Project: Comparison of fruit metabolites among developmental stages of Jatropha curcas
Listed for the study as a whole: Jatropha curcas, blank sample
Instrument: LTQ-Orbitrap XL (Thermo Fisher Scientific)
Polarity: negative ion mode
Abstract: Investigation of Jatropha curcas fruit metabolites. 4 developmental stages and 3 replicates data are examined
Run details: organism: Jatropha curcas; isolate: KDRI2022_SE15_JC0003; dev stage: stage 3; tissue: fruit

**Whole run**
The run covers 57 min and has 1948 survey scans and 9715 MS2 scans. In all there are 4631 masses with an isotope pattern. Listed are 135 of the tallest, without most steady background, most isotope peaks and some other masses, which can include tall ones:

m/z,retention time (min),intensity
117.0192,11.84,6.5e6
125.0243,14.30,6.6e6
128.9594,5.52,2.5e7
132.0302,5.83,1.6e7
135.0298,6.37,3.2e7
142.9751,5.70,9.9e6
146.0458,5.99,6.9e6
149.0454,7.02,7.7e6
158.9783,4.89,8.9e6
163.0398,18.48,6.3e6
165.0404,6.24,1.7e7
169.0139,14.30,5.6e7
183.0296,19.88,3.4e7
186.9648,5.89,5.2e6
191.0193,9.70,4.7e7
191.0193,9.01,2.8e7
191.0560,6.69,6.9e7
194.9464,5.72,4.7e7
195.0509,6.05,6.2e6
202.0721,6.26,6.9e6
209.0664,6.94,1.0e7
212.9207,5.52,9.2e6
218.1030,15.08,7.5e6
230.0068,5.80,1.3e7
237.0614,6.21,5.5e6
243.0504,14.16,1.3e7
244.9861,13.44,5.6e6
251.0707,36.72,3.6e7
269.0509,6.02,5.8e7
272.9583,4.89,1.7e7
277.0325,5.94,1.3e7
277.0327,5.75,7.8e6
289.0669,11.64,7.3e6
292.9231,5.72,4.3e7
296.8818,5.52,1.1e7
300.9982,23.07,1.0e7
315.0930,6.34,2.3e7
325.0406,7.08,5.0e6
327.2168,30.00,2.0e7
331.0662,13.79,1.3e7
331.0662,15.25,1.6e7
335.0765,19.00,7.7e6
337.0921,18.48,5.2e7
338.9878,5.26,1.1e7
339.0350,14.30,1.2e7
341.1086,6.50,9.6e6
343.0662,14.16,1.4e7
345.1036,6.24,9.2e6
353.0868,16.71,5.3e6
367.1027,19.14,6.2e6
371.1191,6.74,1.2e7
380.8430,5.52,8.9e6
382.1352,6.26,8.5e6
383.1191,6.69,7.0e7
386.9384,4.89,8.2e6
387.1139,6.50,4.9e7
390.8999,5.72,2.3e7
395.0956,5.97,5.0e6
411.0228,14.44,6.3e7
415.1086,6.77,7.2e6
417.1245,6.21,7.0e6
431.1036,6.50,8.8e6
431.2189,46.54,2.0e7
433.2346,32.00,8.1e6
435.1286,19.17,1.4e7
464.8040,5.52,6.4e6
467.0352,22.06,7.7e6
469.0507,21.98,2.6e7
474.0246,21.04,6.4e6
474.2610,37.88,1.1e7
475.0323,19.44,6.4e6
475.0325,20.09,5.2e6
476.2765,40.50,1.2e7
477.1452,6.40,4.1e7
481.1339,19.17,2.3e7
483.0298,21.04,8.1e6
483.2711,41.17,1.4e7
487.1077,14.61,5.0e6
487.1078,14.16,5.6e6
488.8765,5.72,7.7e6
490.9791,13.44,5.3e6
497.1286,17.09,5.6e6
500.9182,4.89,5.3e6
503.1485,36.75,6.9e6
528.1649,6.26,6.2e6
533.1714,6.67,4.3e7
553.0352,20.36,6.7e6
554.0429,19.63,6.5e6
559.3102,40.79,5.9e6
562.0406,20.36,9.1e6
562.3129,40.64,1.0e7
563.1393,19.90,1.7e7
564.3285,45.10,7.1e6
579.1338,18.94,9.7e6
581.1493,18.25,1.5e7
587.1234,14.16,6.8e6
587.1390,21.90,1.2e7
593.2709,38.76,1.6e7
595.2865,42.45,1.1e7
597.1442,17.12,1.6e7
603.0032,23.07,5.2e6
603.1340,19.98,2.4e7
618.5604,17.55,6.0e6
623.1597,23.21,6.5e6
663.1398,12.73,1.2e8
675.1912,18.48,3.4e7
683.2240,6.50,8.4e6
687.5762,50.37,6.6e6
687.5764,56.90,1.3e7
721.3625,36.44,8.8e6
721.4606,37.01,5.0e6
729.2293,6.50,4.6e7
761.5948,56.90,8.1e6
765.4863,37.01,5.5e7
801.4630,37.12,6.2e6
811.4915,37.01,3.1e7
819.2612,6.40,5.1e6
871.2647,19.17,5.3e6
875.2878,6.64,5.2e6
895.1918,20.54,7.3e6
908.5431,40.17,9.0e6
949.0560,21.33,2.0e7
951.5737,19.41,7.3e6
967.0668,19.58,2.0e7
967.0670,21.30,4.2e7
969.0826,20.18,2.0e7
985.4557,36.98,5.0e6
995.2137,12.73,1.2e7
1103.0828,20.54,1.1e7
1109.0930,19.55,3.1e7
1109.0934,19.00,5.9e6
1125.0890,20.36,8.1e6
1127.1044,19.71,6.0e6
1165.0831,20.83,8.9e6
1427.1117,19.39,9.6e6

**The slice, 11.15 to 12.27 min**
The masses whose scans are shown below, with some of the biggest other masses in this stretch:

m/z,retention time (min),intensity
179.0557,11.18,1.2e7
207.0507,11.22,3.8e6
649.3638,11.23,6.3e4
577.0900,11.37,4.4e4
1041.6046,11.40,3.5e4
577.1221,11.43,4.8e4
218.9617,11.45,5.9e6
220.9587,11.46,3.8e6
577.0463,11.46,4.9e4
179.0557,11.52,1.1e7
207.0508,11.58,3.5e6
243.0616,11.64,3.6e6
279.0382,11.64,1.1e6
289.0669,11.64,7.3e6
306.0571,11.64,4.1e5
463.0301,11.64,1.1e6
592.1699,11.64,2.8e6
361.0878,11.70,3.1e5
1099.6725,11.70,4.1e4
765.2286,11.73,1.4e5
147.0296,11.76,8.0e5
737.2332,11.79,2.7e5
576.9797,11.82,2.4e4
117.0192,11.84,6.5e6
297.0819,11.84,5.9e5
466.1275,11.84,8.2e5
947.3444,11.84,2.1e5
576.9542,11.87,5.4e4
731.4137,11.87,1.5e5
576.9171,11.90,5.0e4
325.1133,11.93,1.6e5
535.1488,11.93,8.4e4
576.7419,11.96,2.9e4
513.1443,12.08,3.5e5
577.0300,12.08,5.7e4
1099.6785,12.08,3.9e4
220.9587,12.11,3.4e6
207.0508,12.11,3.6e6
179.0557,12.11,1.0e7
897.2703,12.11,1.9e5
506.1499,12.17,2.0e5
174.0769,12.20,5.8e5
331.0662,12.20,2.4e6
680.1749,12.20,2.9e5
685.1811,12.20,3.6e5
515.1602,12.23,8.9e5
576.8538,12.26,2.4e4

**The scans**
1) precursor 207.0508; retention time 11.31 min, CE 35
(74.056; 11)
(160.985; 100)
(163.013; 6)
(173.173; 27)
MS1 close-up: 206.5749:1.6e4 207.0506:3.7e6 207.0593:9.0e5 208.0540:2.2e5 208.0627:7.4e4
Ion formula C7H11O7-; adduct and structure open. Another ion of the same compound would help confirm this. Some main peaks are unassigned, so the spectrum may be mixed.

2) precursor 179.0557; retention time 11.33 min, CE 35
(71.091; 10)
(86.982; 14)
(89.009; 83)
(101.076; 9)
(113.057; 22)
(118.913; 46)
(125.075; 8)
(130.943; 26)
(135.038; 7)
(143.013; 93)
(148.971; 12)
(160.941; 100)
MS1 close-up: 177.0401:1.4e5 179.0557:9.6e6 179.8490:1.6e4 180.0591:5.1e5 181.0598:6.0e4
Best ion formula, uncertain: C6H11O6-. Another ion of the same compound would help confirm this. Some main peaks are unassigned, so the spectrum may be mixed.

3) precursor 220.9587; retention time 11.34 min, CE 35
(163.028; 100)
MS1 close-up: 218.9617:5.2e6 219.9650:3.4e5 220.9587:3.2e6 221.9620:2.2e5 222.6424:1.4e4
Best ion formula, uncertain: C8H5Cl2O3-. What was isolated is the M+2 isotope of that ion.

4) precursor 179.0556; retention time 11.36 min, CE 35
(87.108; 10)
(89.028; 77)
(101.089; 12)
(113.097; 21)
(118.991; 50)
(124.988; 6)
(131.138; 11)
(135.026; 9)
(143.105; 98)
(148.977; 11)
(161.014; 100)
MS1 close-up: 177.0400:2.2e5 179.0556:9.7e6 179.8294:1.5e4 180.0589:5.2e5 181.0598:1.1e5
Ion formula C6H11O6-; adduct and structure open. Another ion of the same compound would help confirm this. Some main peaks are unassigned, so the spectrum may be mixed.

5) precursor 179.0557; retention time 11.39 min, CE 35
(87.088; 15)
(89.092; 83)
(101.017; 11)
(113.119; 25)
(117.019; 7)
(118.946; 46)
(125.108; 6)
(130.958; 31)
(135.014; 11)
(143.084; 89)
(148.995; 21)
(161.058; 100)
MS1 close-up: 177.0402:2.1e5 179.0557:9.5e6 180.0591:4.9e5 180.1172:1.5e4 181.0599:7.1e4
Best ion formula, uncertain: C6H11O6-. Another ion of the same compound would help confirm this. Some main peaks are unassigned, so the spectrum may be mixed.

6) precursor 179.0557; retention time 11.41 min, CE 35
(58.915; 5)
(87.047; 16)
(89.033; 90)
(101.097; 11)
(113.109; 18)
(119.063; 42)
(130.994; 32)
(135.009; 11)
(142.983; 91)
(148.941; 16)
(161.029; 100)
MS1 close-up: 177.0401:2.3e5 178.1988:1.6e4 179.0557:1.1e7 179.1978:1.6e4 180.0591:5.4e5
Best ion formula, uncertain: C6H11O6-. Another ion of the same compound would help confirm this. Some main peaks are unassigned, so the spectrum may be mixed.

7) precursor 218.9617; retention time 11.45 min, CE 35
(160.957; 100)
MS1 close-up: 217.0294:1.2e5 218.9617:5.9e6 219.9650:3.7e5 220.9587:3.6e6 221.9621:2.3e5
[M-H]- of C8H6Cl2O3, probably 2,4-Dichlorophenoxyacetic acid, O=C(O)COc1ccc(Cl)cc1Cl. Class: Benzene and substituted derivatives.
Peaks: 160.957: C6H3Cl2O- loss of C2H2O2
Candidates for C8H6Cl2O3 [M-H]-, with the chance of each: 2,4-Dichlorophenoxyacetic acid, O=C(O)COc1ccc(Cl)cc1Cl: 0.74; none of these: 0.26

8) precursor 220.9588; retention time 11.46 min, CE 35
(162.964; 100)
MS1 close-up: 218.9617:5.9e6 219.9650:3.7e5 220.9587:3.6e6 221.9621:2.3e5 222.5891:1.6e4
Best ion formula, uncertain: C8H5Cl2O3-. What was isolated is the M+2 isotope of that ion.

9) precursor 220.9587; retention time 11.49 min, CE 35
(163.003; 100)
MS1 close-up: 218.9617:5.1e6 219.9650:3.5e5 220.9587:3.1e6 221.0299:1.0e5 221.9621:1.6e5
Ion formula C8H5Cl2O3-; adduct and structure open. What was isolated is the M+2 isotope of that ion.

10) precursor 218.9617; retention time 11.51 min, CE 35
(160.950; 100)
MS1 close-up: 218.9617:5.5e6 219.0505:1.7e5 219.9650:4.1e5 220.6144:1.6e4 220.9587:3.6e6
Best ion formula, uncertain: C8H5Cl2O3-. Some main peaks are unassigned, so the spectrum may be mixed.

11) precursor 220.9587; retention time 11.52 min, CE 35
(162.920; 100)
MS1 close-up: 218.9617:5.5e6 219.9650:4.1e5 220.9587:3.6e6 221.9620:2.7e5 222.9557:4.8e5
Best ion formula, uncertain: C8H5Cl2O3-. What was isolated is the M+2 isotope of that ion.

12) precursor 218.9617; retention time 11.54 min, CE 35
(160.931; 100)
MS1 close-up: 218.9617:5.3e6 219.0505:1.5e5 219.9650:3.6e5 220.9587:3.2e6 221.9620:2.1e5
Likely inorganic or metal-containing ion.

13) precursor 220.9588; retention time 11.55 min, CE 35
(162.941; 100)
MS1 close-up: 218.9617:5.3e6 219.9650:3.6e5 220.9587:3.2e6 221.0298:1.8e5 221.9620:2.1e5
Best ion formula, uncertain: C8H5Cl2O3-. What was isolated is the M+2 isotope of that ion.

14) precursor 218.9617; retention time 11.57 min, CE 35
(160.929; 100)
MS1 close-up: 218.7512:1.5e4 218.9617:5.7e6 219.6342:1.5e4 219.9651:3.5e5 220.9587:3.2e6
Ion formula C8H5Cl2O3-; adduct and structure open. This scan alone may not settle the call. Some main peaks are unassigned, so the spectrum may be mixed.

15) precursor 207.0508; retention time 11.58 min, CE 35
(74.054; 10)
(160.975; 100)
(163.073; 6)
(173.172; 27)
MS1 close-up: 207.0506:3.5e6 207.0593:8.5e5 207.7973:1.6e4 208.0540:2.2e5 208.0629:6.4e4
Ion formula C7H11O7-; adduct and structure open. Another ion of the same compound would help confirm this. Some main peaks are unassigned, so the spectrum may be mixed.

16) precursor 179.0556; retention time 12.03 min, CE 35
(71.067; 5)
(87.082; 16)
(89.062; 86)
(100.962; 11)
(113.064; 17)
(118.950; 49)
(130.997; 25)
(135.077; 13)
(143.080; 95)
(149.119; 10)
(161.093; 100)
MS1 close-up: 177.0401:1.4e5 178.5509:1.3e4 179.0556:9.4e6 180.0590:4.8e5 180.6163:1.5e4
Best ion formula, uncertain: C6H11O6-. This scan alone may not settle the call. Some main peaks are unassigned, so the spectrum may be mixed.

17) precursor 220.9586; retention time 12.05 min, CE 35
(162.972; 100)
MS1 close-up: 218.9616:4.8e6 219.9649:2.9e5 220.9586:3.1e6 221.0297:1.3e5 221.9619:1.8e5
[M-H]- of C8H6Cl2O3; a weak lead is 2,4-Dichlorophenoxyacetic acid, O=C(O)COc1ccc(Cl)cc1Cl or something close to it. What was isolated is the M+2 isotope of that ion.

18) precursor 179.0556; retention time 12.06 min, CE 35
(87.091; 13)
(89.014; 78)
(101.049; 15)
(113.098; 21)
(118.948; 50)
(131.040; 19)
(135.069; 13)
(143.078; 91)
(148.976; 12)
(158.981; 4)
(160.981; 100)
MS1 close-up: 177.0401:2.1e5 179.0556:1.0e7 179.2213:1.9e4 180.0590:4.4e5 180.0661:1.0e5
Best ion formula, uncertain: C6H11O6-. This scan alone may not settle the call. Some main peaks are unassigned, so the spectrum may be mixed.

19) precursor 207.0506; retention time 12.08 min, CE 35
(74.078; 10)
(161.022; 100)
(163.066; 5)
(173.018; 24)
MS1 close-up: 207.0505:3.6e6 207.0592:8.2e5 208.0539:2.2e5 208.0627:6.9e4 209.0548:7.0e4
Best ion formula, uncertain: C7H11O7-. Another ion of the same compound would help confirm this. Some main peaks are unassigned, so the spectrum may be mixed.

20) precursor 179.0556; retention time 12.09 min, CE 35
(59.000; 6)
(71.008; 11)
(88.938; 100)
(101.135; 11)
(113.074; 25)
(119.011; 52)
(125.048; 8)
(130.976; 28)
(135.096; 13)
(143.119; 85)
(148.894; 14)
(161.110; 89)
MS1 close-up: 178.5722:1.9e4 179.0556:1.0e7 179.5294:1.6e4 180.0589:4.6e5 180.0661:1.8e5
Best ion formula, uncertain: C6H11O6-. This scan alone may not settle the call. Some main peaks are unassigned, so the spectrum may be mixed.

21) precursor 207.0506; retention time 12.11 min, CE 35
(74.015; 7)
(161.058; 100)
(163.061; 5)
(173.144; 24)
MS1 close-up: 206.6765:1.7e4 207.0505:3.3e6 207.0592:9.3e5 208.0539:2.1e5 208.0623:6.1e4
Best ion formula, uncertain: C7H11O7-. Another ion of the same compound would help confirm this. Some main peaks are unassigned, so the spectrum may be mixed.

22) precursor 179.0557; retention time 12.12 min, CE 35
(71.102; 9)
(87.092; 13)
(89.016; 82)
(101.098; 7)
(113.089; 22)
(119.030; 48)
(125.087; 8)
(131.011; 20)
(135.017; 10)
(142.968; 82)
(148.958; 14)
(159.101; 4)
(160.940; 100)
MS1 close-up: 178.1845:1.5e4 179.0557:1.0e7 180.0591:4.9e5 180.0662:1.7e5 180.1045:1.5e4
Best ion formula, uncertain: C6H11O6-. This scan alone may not settle the call. Some main peaks are unassigned, so the spectrum may be mixed.

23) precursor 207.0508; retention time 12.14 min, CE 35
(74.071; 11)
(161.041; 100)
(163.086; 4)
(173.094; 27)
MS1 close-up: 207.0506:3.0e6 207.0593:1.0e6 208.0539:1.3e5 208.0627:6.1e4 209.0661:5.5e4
Best ion formula, uncertain: C7H11O7-. Another ion of the same compound would help confirm this. Some main peaks are unassigned, so the spectrum may be mixed.

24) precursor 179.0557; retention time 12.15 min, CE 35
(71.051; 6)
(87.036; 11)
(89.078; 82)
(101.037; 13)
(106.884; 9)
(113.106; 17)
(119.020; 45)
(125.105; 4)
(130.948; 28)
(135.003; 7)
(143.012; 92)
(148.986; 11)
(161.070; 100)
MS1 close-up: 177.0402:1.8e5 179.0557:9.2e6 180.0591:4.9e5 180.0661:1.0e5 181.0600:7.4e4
Best ion formula, uncertain: C6H11O6-. This scan alone may not settle the call. Some main peaks are unassigned, so the spectrum may be mixed.

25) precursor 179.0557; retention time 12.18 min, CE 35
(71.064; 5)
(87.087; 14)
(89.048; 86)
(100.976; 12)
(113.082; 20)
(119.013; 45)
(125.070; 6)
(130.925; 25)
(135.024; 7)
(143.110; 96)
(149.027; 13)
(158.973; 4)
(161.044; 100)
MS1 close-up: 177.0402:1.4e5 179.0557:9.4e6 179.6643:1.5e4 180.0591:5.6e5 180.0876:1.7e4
Best ion formula, uncertain: C6H11O6-. This scan alone may not settle the call. Some main peaks are unassigned, so the spectrum may be mixed.

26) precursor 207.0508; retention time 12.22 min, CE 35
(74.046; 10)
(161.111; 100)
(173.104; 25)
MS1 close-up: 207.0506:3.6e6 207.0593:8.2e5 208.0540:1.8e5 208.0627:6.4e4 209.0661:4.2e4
Best ion formula, uncertain: C7H11O7-. Another ion of the same compound would help confirm this. Some main peaks are unassigned, so the spectrum may be mixed.

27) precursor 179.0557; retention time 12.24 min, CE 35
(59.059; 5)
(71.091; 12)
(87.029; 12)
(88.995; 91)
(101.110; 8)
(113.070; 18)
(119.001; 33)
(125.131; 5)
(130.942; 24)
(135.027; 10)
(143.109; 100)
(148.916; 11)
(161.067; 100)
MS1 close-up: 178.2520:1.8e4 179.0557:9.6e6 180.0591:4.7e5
Best ion formula, uncertain: C6H11O6-. Another ion of the same compound would help confirm this. Some main peaks are unassigned, so the spectrum may be mixed.

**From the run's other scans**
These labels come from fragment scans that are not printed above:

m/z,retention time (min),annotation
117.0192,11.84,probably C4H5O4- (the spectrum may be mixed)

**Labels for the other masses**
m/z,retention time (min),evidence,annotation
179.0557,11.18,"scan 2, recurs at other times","tentatively C6H11O6- (the spectrum may be mixed) (perhaps background, or a peak's tail)"
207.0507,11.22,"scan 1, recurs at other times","probably C7H11O7- (the spectrum may be mixed) (perhaps background, or a peak's tail)"
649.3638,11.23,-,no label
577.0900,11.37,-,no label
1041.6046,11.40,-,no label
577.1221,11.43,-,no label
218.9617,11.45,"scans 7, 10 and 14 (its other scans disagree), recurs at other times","likely 2,4-Dichlorophenoxyacetic acid, C8H6Cl2O3 [M-H]- (perhaps background, or a peak's tail)"
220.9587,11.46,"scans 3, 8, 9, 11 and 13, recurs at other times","perhaps an isotope peak of C8H5Cl2O3- (perhaps background, or a peak's tail)"
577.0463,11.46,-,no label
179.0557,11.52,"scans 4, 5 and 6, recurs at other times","probably C6H11O6- (the spectrum may be mixed) (perhaps background, or a peak's tail)"
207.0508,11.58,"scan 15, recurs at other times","probably C7H11O7- (the spectrum may be mixed) (perhaps background, or a peak's tail)"
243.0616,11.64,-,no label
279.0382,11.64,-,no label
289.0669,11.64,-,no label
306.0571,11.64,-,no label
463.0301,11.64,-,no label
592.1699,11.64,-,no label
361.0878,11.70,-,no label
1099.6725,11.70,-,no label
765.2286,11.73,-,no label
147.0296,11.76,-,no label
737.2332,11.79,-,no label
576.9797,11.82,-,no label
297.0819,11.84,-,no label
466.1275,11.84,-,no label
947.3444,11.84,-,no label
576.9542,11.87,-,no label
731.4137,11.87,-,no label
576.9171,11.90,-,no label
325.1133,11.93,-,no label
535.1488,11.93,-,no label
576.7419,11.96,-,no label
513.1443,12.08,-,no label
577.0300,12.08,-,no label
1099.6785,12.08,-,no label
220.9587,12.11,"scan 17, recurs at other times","perhaps an isotope peak of C8H5Cl2O3- (perhaps background, or a peak's tail)"
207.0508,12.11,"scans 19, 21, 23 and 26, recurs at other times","tentatively C7H11O7- (the spectrum may be mixed) (perhaps background, or a peak's tail)"
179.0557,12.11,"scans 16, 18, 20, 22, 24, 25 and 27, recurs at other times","tentatively C6H11O6- (the spectrum may be mixed) (perhaps background, or a peak's tail)"
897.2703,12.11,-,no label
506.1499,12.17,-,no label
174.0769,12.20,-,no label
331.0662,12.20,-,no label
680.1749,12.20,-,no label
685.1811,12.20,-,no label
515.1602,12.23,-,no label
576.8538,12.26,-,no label